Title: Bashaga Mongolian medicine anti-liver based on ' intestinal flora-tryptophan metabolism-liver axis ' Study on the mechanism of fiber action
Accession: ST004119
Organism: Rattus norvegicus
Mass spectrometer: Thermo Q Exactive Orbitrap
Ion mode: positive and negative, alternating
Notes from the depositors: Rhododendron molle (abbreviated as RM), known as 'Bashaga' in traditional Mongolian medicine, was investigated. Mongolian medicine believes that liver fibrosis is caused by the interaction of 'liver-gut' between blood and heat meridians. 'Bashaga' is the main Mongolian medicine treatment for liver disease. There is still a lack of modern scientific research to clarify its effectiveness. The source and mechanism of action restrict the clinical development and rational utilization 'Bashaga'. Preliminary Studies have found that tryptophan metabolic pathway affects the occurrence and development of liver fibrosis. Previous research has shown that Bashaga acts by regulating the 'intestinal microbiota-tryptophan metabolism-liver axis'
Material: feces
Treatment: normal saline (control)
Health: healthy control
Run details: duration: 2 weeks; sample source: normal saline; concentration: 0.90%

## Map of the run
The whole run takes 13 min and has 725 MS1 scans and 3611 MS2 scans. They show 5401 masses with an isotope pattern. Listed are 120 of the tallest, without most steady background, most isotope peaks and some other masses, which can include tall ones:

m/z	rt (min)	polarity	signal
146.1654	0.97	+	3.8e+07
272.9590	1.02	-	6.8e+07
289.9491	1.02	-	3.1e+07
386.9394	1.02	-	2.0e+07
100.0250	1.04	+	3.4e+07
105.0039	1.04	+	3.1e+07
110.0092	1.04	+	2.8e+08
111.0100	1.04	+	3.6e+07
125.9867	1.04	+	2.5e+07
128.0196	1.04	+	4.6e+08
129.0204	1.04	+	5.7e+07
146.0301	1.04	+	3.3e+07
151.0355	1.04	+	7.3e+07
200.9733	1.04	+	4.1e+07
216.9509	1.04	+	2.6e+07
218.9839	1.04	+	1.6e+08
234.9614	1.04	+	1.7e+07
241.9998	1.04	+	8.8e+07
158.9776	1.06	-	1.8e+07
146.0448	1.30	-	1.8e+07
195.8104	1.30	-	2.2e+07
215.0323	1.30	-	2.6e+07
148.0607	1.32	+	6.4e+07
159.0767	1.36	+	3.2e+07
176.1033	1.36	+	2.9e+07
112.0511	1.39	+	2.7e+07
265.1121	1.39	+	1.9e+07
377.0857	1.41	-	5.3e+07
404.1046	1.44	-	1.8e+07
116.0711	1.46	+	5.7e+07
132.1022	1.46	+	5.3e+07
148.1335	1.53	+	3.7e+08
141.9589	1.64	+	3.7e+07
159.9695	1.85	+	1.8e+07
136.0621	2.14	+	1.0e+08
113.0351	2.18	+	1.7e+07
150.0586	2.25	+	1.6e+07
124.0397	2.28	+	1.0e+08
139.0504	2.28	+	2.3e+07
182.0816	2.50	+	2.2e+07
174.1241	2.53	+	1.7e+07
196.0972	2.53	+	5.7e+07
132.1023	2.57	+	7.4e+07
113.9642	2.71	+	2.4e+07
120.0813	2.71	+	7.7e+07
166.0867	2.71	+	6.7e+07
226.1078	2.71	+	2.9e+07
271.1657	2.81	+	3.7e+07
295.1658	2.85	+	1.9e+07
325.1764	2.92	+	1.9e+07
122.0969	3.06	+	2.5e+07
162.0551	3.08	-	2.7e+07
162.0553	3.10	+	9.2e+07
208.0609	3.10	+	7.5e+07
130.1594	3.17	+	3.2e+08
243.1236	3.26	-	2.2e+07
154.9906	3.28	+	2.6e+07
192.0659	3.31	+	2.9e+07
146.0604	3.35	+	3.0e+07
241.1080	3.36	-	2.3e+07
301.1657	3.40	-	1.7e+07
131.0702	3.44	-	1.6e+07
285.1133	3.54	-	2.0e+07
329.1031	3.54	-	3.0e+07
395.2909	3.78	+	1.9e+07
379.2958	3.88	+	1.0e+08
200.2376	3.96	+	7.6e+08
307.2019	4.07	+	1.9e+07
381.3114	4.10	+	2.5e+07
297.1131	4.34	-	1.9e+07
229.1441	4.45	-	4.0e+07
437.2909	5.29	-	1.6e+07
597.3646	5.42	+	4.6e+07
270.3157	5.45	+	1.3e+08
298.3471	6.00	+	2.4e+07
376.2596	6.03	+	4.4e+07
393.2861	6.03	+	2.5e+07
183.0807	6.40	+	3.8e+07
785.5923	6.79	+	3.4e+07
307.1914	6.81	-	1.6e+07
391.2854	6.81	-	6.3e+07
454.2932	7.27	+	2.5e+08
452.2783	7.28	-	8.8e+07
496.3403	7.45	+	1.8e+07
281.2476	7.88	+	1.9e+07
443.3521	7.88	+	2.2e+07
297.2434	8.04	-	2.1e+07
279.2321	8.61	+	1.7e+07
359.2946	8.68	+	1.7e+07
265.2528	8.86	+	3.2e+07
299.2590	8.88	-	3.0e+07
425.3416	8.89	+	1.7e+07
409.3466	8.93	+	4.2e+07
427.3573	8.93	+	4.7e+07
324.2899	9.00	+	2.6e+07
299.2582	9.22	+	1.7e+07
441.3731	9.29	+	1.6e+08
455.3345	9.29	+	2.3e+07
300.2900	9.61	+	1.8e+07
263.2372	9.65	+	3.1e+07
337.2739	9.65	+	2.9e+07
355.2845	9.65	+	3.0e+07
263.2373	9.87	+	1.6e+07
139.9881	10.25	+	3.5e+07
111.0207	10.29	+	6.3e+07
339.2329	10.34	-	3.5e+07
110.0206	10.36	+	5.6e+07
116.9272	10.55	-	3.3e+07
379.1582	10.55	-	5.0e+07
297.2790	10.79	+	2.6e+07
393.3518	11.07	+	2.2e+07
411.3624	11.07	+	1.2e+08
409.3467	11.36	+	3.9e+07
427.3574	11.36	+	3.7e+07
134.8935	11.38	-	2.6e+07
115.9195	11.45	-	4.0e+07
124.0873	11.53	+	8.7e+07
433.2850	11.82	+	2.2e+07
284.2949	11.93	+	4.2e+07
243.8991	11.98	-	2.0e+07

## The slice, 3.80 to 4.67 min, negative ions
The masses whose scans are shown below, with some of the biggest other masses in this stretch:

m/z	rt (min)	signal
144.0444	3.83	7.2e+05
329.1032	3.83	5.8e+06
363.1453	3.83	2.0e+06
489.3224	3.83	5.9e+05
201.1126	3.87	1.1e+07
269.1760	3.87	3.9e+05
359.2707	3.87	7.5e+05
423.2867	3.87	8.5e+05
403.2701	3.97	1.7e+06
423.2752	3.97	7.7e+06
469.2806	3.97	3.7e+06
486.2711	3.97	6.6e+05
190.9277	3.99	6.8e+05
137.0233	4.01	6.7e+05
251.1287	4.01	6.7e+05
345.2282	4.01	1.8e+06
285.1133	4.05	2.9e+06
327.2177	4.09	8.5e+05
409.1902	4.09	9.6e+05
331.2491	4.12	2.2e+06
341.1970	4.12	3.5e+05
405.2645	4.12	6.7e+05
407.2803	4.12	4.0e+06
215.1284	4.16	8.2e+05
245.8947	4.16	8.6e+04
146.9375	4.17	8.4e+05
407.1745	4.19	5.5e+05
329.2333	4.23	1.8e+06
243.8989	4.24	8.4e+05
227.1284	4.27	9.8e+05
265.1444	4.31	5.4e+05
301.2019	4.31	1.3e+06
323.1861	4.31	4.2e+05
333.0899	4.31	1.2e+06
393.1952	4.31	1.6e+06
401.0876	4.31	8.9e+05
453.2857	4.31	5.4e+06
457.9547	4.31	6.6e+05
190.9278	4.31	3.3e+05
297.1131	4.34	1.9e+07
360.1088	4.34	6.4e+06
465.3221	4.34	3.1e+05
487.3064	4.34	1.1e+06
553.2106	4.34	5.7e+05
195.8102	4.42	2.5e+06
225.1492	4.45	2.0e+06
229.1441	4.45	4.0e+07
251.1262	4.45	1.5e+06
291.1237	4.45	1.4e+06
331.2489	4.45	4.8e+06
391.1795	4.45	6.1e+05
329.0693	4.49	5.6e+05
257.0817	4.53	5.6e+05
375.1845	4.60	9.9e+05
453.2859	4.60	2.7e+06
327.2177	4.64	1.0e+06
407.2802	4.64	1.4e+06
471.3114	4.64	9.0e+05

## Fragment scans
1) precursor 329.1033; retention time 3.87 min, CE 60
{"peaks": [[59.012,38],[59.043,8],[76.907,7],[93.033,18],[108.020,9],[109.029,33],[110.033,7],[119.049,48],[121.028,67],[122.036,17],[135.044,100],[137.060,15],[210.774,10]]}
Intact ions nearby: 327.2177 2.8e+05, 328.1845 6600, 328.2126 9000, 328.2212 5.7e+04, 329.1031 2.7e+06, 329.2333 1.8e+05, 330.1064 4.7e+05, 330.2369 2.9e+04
Ion formula probably C18H17O6-.

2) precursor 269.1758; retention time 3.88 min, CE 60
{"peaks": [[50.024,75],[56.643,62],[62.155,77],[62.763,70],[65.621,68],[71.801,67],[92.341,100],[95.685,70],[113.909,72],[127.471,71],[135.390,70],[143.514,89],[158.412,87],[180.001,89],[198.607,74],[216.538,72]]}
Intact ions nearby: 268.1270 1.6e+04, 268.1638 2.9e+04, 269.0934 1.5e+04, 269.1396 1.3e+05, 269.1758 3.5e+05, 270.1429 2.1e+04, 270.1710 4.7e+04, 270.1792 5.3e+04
Ion formula probably C15H25O4-. Much of the strong signal is not assigned to this ion.

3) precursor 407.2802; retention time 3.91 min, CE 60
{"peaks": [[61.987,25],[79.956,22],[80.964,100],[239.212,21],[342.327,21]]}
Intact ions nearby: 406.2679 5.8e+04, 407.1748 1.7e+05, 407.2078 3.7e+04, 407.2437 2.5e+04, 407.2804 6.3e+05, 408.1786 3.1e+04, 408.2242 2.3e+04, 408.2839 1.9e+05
Ion formula probably C24H39O5-. Much of the strong signal is not assigned to this ion.

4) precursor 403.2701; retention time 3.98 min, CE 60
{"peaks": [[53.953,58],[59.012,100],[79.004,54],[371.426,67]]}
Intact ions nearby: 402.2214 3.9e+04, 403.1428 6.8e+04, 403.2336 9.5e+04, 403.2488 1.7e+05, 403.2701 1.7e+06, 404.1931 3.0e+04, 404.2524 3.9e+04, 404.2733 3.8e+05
Ion formula probably C21H39O7-. Much of the strong signal is not assigned to this ion.

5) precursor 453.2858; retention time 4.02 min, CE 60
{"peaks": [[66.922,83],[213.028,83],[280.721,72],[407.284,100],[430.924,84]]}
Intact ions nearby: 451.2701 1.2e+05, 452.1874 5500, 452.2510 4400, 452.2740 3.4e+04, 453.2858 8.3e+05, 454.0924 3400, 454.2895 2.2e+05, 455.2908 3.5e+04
Ion formula C25H41O7-; adduct and structure open. Much of the strong signal is not assigned to this ion.

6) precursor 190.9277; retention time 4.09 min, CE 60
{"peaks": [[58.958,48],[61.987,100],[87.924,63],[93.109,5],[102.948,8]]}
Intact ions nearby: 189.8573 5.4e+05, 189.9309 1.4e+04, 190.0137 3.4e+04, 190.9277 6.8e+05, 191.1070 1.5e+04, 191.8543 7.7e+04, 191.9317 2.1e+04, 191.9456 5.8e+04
Likely inorganic or metal-containing ion. (p = 0.80)

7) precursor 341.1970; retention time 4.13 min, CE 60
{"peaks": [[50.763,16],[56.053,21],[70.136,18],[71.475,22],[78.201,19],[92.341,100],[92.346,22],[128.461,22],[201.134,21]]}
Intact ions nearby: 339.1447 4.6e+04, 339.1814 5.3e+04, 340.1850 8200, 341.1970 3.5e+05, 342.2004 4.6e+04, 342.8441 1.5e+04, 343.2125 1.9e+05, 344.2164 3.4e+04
Ion formula probably C18H29O6-. This ion alone may not settle the call. Much of the strong signal is not assigned to this ion.

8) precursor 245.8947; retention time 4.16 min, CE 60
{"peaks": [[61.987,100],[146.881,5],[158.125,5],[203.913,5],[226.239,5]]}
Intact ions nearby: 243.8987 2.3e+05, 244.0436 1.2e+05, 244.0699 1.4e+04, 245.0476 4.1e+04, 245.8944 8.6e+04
Likely inorganic or metal-containing ion. (p = 0.65)

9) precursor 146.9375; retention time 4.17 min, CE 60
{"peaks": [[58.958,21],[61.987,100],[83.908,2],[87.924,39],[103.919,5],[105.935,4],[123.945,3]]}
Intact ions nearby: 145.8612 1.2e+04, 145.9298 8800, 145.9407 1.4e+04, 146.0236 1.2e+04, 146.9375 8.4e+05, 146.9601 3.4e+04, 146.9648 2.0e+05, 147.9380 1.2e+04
Likely inorganic or metal-containing ion. (p = 0.80)

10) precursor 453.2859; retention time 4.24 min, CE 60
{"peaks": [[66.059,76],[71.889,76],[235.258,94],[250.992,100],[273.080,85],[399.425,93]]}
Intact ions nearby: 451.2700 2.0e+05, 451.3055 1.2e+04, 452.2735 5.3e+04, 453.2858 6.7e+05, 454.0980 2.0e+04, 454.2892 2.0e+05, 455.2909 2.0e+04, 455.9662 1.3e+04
Ion formula probably C25H41O7-. This scan alone may not settle the call. Much of the strong signal is not assigned to this ion.

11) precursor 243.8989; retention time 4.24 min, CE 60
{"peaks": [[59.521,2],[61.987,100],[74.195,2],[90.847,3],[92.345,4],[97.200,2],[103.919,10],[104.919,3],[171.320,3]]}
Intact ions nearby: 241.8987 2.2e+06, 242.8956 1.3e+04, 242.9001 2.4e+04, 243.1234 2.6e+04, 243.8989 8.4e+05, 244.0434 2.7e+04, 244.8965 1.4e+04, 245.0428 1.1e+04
Likely inorganic or metal-containing ion. (p = 0.80)

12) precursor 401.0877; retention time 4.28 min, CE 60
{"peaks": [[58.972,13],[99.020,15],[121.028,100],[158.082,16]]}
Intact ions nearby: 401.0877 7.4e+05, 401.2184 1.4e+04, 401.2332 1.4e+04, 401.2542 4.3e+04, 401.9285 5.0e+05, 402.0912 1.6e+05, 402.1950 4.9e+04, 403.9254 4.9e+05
Ion formula probably C20H17O9-. This scan alone may not settle the call.

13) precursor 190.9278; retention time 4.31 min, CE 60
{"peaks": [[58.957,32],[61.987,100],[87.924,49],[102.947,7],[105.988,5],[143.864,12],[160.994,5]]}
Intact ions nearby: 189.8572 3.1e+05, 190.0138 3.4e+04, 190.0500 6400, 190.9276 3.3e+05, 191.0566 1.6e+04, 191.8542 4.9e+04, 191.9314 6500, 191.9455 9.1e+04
Likely inorganic or metal-containing ion. (p = 0.80)

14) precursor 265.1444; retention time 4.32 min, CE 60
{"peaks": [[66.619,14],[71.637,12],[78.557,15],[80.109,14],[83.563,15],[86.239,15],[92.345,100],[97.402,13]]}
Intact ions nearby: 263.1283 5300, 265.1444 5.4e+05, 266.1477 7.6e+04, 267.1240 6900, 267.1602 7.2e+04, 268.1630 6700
Ion formula probably C15H21O4-. This scan alone may not settle the call. Much of the strong signal is not assigned to this ion.

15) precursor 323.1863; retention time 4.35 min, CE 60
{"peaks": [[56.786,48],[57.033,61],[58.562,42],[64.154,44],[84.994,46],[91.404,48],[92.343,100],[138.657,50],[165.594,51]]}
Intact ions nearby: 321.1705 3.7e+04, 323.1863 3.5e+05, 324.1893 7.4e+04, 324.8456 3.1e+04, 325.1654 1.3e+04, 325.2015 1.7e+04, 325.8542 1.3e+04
Ion formula probably C18H27O5-. This scan alone may not settle the call. Much of the strong signal is not assigned to this ion.

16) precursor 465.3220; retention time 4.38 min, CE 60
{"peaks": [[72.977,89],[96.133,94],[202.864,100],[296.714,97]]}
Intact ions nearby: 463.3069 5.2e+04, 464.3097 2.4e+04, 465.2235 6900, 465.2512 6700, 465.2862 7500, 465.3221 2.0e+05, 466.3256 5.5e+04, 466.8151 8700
Ion formula probably C27H45O6-. Much of the strong signal is not assigned to this ion.

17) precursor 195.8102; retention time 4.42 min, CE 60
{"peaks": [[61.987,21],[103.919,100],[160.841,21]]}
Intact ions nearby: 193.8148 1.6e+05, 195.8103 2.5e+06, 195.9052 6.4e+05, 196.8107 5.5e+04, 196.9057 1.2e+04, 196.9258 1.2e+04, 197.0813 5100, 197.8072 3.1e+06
Likely inorganic or metal-containing ion. This scan alone may not settle the call. (p = 0.78)

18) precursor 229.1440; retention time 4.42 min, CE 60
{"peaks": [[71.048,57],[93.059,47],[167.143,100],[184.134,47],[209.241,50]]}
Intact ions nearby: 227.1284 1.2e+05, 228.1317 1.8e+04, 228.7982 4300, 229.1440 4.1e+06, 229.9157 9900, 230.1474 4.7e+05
Ion formula probably C12H21O4-. Much of the strong signal is not assigned to this ion.

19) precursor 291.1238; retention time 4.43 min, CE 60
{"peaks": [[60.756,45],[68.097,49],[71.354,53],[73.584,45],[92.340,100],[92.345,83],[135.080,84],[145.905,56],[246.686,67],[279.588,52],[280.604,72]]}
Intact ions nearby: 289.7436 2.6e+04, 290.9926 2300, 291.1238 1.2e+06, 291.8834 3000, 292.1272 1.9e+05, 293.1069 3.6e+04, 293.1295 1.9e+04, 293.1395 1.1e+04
Ion formula probably C16H19O5-. Much of the strong signal is not assigned to this ion.

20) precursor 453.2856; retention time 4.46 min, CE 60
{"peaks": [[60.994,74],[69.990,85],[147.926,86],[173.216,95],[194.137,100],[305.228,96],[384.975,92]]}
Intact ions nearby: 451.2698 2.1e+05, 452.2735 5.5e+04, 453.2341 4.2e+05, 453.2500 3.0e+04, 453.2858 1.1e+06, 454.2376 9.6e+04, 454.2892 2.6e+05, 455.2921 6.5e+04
Ion formula probably C25H41O7-. Much of the strong signal is not assigned to this ion.

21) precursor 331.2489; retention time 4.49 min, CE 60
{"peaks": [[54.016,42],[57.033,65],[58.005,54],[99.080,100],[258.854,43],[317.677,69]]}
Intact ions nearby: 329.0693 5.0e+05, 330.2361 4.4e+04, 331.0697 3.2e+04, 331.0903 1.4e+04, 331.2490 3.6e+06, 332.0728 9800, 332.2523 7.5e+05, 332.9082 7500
Ion formula probably C18H35O5-. This scan alone may not settle the call. Much of the strong signal is not assigned to this ion.

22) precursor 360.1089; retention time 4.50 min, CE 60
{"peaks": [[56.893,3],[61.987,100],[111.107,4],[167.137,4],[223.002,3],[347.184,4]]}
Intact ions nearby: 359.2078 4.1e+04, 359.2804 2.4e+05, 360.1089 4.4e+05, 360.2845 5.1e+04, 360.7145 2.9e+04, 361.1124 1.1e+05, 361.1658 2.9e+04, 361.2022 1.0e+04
Ion formula probably C18H18NO7-. This scan alone may not settle the call.

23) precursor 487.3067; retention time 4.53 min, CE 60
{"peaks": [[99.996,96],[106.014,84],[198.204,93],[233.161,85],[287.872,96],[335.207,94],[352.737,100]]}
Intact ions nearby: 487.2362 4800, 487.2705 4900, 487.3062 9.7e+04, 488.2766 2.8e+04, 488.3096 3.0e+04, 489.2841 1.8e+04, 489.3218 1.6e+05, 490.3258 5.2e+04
Ion formula probably C29H43O6-. Much of the strong signal is not assigned to this ion.

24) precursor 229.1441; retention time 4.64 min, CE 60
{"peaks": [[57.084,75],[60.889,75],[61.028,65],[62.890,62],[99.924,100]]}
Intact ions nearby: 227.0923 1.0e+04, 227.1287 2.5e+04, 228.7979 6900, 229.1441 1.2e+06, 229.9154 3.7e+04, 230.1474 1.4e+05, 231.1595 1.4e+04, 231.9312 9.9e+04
Ion formula probably C12H21O4-. This scan alone may not settle the call. Much of the strong signal is not assigned to this ion.

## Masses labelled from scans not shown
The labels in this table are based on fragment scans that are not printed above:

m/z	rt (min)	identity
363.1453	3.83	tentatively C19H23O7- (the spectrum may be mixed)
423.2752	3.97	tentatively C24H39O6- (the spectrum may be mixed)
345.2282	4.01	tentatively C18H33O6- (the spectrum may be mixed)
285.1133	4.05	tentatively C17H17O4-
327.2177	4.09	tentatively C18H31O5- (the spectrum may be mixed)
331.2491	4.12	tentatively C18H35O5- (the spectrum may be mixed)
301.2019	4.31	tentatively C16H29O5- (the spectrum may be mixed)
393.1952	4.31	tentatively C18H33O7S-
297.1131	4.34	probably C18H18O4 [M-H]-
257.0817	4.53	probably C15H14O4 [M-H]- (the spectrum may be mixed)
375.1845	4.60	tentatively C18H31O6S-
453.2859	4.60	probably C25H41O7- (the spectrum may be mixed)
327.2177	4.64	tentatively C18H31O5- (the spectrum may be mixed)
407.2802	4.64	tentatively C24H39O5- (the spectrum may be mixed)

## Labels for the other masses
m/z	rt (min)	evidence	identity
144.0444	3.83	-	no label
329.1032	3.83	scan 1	tentatively C18H17O6-
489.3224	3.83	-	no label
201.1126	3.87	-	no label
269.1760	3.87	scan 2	tentatively C15H25O4- (the spectrum may be mixed)
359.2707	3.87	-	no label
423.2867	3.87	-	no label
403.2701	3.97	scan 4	tentatively C21H39O7- (the spectrum may be mixed)
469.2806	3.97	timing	probably [M+HCOO]- of the molecule that gives 423.2752 (tentatively C24H40O6)
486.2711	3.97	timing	probably [M+NO3]- of the molecule that gives 423.2752 (tentatively C24H40O6)
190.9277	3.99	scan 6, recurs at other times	probably an inorganic or metal-containing ion (perhaps background, or a peak's tail)
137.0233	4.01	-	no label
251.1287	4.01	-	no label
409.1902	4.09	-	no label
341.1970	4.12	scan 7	tentatively C18H29O6- (the spectrum may be mixed)
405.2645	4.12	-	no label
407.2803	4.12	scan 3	tentatively C24H39O5- (the spectrum may be mixed)
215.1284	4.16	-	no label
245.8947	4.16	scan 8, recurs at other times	probably an inorganic or metal-containing ion (perhaps background, or a peak's tail)
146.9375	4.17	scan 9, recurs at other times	probably an inorganic or metal-containing ion (perhaps background, or a peak's tail)
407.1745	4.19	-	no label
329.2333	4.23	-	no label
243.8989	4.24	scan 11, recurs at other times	probably an inorganic or metal-containing ion (perhaps background, or a peak's tail)
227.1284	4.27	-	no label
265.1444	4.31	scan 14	tentatively C15H21O4- (the spectrum may be mixed)
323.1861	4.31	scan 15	tentatively C18H27O5- (the spectrum may be mixed)
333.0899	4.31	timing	probably [M+Cl]- of the molecule that gives 297.1131 (C18H18O4)
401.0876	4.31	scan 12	tentatively C20H17O9-
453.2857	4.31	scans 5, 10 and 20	probably C25H41O7- (the spectrum may be mixed)
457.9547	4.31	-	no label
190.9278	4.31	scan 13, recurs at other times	probably an inorganic or metal-containing ion (perhaps background, or a peak's tail)
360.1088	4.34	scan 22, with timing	probably [M+NO3]- of the molecule that gives 297.1131 (C18H18O4)
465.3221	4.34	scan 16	tentatively C27H45O6- (the spectrum may be mixed)
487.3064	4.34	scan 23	tentatively C29H43O6- (the spectrum may be mixed)
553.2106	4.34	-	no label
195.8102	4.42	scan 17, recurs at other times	probably an inorganic or metal-containing ion (perhaps background, or a peak's tail)
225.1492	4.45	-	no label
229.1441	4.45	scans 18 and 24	tentatively C12H21O4- (the spectrum may be mixed)
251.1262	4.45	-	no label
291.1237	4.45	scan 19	tentatively C16H19O5- (the spectrum may be mixed)
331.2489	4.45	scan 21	tentatively C18H35O5- (the spectrum may be mixed)
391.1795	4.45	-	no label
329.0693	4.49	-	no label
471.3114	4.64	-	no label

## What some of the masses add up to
- At 3.97 min, 3 masses probably come from one molecule, C24H40O6: 423.2752 [M-H]-, 469.2806 [M+HCOO]- and 486.2711 [M+NO3]-.
- At 4.34 min, 3 masses probably come from one molecule, C18H18O4: 297.1131 [M-H]-, 333.0899 [M+Cl]- and 360.1088 [M+NO3]-.